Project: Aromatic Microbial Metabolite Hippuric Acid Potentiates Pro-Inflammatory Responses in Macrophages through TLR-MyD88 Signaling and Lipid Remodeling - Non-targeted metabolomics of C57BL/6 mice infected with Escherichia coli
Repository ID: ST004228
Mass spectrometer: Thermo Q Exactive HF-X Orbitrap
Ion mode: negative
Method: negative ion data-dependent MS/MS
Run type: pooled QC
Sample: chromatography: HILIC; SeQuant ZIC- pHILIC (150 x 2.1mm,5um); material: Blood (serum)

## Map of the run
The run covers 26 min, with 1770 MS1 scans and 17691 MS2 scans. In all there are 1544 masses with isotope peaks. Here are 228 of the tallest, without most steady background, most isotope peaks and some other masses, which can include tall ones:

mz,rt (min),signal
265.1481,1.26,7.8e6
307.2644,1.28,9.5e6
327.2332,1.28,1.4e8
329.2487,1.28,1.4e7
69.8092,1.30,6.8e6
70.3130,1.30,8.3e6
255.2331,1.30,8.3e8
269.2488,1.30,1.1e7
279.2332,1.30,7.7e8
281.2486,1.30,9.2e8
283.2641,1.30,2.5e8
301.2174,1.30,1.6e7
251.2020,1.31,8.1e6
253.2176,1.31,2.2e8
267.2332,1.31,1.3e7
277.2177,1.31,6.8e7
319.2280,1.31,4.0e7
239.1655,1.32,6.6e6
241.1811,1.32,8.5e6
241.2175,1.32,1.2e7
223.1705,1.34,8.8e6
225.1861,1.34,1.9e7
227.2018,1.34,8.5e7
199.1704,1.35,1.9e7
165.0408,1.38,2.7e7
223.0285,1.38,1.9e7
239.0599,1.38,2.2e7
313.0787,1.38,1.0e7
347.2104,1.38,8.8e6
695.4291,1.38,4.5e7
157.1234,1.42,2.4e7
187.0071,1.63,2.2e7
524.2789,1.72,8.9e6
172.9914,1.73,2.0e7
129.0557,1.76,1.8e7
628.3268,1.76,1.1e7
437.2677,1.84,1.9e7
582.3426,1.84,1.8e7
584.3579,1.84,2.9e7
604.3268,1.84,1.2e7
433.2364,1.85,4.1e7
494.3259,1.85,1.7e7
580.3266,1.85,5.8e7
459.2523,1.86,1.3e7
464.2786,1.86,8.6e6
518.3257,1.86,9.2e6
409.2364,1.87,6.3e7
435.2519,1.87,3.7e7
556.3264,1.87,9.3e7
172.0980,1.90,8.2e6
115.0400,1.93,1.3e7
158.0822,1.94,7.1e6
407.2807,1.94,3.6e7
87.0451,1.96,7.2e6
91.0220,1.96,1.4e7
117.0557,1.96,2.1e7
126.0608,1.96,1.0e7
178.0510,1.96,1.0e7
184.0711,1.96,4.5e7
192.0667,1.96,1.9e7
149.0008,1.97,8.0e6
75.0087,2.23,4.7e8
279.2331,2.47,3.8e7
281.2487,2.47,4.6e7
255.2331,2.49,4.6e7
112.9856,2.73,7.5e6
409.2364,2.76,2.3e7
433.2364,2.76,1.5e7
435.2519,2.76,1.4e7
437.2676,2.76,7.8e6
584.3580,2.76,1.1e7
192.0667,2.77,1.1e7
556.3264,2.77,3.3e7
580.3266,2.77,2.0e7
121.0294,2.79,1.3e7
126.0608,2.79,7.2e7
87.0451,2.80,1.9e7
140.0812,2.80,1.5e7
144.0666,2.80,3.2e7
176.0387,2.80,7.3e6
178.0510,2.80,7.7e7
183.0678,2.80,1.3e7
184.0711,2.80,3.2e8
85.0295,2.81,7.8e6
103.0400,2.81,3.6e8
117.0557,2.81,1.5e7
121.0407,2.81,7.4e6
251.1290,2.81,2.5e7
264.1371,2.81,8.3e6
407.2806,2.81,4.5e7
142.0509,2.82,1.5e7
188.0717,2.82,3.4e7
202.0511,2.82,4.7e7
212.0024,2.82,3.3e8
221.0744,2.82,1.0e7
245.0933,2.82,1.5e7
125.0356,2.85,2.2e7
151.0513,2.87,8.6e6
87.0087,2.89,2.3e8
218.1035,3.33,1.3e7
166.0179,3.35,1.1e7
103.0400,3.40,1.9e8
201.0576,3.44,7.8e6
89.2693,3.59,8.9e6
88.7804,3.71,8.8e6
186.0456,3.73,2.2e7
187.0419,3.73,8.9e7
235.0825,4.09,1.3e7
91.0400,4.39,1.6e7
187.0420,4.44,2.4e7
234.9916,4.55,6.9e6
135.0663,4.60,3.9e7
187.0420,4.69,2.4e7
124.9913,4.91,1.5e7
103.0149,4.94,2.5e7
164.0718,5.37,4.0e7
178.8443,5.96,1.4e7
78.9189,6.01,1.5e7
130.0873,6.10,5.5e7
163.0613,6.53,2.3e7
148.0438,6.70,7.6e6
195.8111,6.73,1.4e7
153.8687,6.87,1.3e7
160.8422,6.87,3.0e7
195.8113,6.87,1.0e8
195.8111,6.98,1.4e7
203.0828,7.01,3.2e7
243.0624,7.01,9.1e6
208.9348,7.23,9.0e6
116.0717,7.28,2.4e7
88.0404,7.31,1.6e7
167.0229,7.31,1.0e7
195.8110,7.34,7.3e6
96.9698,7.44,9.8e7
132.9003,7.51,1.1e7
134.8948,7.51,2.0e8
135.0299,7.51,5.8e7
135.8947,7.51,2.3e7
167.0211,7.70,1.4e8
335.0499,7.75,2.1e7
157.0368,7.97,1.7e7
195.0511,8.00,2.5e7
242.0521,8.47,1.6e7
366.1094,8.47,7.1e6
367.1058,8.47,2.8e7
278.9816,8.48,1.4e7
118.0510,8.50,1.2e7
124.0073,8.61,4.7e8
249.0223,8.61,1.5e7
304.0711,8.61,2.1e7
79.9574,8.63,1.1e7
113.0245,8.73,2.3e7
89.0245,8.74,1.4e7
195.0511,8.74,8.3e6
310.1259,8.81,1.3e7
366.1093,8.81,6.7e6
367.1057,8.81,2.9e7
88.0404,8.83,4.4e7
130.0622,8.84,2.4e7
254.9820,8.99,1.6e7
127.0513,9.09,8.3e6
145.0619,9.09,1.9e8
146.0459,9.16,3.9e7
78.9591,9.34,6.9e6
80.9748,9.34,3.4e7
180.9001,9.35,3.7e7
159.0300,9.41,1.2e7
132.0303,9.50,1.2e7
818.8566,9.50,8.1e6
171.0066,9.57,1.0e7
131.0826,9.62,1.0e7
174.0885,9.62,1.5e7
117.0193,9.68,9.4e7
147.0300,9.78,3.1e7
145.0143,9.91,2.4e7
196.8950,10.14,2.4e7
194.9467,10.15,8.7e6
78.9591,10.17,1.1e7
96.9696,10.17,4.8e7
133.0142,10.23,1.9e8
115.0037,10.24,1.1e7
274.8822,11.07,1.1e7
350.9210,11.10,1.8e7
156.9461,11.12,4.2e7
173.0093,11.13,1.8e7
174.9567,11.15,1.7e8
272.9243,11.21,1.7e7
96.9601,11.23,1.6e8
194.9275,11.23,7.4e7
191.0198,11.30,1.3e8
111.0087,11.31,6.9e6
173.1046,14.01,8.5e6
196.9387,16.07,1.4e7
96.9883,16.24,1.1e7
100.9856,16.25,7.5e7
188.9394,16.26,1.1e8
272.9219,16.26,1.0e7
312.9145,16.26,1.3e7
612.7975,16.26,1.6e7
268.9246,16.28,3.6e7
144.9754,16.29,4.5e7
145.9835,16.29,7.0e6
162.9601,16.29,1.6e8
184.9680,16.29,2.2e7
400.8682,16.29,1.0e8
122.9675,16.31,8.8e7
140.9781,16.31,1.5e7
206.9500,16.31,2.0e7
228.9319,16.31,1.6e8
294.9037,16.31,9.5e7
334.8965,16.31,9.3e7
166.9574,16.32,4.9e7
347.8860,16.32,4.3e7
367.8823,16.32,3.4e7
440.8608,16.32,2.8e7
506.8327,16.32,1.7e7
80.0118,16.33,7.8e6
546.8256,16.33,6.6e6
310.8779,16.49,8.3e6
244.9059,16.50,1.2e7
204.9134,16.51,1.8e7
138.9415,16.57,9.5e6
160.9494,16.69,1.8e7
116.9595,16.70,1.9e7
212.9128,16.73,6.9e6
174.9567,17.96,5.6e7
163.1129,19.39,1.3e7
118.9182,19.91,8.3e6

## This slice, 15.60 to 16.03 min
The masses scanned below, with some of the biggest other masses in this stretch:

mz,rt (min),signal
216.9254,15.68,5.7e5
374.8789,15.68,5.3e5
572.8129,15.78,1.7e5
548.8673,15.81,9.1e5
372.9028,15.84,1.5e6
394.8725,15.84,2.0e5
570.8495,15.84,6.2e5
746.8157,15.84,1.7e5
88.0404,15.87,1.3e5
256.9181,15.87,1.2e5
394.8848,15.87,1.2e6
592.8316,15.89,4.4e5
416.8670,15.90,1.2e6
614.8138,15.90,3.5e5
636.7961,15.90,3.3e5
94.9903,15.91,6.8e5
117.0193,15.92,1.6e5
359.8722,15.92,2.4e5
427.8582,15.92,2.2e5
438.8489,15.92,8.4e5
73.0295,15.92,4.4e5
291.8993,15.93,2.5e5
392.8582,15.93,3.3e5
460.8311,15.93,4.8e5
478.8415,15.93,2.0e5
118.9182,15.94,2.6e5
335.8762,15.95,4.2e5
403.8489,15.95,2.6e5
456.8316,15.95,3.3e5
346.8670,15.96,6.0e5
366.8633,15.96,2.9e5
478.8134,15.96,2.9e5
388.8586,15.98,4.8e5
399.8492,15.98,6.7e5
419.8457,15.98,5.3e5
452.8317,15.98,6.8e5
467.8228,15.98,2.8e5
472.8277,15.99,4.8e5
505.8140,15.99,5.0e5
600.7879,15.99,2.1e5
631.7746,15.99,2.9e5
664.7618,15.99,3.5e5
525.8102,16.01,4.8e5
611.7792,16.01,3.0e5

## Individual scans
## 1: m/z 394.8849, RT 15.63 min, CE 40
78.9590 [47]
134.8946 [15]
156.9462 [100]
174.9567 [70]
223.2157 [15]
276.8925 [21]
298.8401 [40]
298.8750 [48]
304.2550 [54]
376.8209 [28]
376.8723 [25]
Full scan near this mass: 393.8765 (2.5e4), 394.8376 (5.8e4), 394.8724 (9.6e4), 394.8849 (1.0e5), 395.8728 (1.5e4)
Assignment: Likely inorganic or metal-containing ion. (p = 0.80) The spectrum may be mixed.

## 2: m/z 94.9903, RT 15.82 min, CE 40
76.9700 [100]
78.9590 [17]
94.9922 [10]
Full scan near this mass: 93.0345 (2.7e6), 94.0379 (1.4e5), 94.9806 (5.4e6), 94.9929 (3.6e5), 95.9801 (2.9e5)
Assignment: Ion formula probably CH4O3P-. Much of the strong signal is not assigned to this ion. The spectrum may be mixed.

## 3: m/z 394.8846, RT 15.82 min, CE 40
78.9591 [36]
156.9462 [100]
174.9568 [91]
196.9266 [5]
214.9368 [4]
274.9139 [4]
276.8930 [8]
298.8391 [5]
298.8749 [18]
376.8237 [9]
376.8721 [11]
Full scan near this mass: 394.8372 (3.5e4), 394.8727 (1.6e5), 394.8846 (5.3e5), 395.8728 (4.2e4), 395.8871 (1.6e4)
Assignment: Likely inorganic or metal-containing ion. (p = 0.80)

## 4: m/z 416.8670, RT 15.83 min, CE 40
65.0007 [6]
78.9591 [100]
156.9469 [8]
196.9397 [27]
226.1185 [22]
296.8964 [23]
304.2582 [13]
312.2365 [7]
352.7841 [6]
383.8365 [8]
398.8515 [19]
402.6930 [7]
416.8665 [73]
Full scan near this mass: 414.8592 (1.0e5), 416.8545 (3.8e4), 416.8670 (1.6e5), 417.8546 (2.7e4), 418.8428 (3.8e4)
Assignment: Likely inorganic or metal-containing ion. (p = 0.80)

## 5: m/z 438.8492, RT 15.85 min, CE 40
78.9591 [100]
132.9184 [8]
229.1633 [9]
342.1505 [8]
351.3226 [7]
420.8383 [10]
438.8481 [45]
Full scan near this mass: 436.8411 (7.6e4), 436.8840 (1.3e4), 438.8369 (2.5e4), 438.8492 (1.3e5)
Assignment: Likely inorganic or metal-containing ion. (p = 0.65)

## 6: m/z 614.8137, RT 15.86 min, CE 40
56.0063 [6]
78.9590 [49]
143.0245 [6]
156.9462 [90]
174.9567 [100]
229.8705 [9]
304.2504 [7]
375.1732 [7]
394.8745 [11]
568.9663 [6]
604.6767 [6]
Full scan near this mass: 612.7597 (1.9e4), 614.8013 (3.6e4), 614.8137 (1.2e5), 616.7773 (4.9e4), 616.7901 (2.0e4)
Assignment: Likely inorganic or metal-containing ion. (p = 0.80)

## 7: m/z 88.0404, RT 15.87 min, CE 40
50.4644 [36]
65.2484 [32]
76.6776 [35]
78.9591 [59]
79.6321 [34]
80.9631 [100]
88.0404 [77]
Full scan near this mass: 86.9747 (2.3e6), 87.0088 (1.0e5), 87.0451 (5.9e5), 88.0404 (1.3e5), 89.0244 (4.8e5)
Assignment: Ion C3H6NO2-, likely [M-H]- of C3H7NO2; structure open. Much of the strong signal is not assigned to this ion.

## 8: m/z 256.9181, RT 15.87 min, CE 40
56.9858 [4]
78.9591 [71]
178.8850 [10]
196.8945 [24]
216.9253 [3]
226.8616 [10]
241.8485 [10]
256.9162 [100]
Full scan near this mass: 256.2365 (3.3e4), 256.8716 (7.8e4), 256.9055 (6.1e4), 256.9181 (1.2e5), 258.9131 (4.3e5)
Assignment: Likely inorganic or metal-containing ion. (p = 0.80) The spectrum may be mixed.

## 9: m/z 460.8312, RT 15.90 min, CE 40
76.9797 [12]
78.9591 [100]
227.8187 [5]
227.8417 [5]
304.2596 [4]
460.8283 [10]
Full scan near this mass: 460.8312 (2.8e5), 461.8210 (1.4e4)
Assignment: Likely inorganic or metal-containing ion. (p = 0.65)

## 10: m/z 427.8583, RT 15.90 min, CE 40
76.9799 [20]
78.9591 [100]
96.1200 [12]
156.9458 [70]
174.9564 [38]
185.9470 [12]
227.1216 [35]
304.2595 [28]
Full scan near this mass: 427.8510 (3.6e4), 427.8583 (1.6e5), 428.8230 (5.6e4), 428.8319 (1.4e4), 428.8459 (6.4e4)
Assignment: Likely inorganic or metal-containing ion. (p = 0.80)

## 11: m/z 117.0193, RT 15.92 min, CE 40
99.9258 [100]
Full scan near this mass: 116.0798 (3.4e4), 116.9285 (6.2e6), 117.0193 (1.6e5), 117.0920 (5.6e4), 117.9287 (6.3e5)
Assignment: Ion formula probably C4H5O4-. A better scan would help confirm this. The spectrum may be mixed.

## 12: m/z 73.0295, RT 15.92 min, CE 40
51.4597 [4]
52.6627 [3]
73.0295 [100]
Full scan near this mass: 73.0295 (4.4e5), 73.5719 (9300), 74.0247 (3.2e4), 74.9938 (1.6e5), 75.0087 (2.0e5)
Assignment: Ion formula probably C3H5O2-. May be an in-source fragment.

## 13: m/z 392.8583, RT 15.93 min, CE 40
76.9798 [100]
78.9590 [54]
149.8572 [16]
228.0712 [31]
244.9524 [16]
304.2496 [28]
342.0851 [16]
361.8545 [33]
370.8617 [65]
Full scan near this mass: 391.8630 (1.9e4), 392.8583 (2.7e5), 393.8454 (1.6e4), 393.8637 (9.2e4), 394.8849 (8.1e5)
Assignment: Likely inorganic or metal-containing ion. (p = 0.80)

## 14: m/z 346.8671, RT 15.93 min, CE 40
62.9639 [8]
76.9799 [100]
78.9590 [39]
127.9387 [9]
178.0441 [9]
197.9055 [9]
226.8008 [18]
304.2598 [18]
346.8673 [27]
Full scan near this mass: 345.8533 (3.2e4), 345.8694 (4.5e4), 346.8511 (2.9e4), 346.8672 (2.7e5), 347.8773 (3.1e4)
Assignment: Likely inorganic or metal-containing ion. (p = 0.80)

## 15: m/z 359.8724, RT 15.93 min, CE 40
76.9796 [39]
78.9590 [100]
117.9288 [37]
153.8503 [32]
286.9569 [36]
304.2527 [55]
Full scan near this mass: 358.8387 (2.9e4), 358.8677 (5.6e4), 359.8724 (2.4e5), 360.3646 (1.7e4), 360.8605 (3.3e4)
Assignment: Likely inorganic or metal-containing ion. (p = 0.65)

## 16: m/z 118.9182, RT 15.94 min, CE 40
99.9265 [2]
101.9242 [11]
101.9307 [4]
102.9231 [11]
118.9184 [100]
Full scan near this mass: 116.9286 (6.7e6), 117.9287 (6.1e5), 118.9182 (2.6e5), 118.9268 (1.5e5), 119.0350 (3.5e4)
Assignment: Likely inorganic or metal-containing ion. (p = 0.80)

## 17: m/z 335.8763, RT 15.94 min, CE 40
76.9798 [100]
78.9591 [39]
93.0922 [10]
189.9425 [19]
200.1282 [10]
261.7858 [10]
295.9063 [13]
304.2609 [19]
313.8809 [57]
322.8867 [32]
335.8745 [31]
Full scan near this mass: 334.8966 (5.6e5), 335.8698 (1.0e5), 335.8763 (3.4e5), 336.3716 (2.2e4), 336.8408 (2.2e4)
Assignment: Likely inorganic or metal-containing ion. (p = 0.80)

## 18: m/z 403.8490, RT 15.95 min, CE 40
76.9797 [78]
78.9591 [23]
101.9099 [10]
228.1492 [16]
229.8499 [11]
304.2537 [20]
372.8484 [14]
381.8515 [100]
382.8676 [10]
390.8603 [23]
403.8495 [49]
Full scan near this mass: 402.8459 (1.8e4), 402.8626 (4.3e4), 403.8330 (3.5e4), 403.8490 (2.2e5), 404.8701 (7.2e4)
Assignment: Likely inorganic or metal-containing ion. (p = 0.80)

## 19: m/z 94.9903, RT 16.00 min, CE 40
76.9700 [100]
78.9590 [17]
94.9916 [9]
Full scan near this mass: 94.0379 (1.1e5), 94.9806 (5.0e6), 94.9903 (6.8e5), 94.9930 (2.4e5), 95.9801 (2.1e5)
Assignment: Ion formula probably CH4O3P-. Much of the strong signal is not assigned to this ion. The spectrum may be mixed.

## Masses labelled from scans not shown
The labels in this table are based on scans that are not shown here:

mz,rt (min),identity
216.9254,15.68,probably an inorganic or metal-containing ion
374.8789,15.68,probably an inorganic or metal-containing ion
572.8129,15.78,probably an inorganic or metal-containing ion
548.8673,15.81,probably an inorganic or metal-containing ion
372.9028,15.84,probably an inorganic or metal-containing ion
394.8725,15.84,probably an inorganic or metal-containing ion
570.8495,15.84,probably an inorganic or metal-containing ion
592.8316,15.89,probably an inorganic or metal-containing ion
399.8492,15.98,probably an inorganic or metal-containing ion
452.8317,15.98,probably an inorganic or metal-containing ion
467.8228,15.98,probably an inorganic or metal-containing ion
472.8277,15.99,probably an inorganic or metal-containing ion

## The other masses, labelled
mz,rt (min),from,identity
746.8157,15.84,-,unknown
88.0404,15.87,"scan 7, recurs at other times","probably C3H7NO2 [M-H]- (the spectrum may be mixed) (perhaps background, or a peak's tail)"
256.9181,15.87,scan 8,probably an inorganic or metal-containing ion
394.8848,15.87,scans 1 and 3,probably an inorganic or metal-containing ion
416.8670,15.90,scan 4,probably an inorganic or metal-containing ion
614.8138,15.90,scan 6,probably an inorganic or metal-containing ion
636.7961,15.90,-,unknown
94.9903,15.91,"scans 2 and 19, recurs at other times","tentatively CH4O3P- (the spectrum may be mixed) (perhaps background, or a peak's tail)"
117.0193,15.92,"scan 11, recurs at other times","tentatively C4H5O4- (the spectrum may be mixed) (perhaps background, or a peak's tail)"
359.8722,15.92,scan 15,probably an inorganic or metal-containing ion
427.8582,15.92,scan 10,probably an inorganic or metal-containing ion
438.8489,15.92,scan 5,probably an inorganic or metal-containing ion
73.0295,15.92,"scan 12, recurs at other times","tentatively C3H5O2- (perhaps background, or a peak's tail)"
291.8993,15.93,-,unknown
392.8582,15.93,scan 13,probably an inorganic or metal-containing ion
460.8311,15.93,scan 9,probably an inorganic or metal-containing ion
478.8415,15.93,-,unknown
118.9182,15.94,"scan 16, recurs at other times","probably an inorganic or metal-containing ion (perhaps background, or a peak's tail)"
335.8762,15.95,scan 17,probably an inorganic or metal-containing ion
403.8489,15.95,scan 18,probably an inorganic or metal-containing ion
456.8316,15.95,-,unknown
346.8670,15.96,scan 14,probably an inorganic or metal-containing ion
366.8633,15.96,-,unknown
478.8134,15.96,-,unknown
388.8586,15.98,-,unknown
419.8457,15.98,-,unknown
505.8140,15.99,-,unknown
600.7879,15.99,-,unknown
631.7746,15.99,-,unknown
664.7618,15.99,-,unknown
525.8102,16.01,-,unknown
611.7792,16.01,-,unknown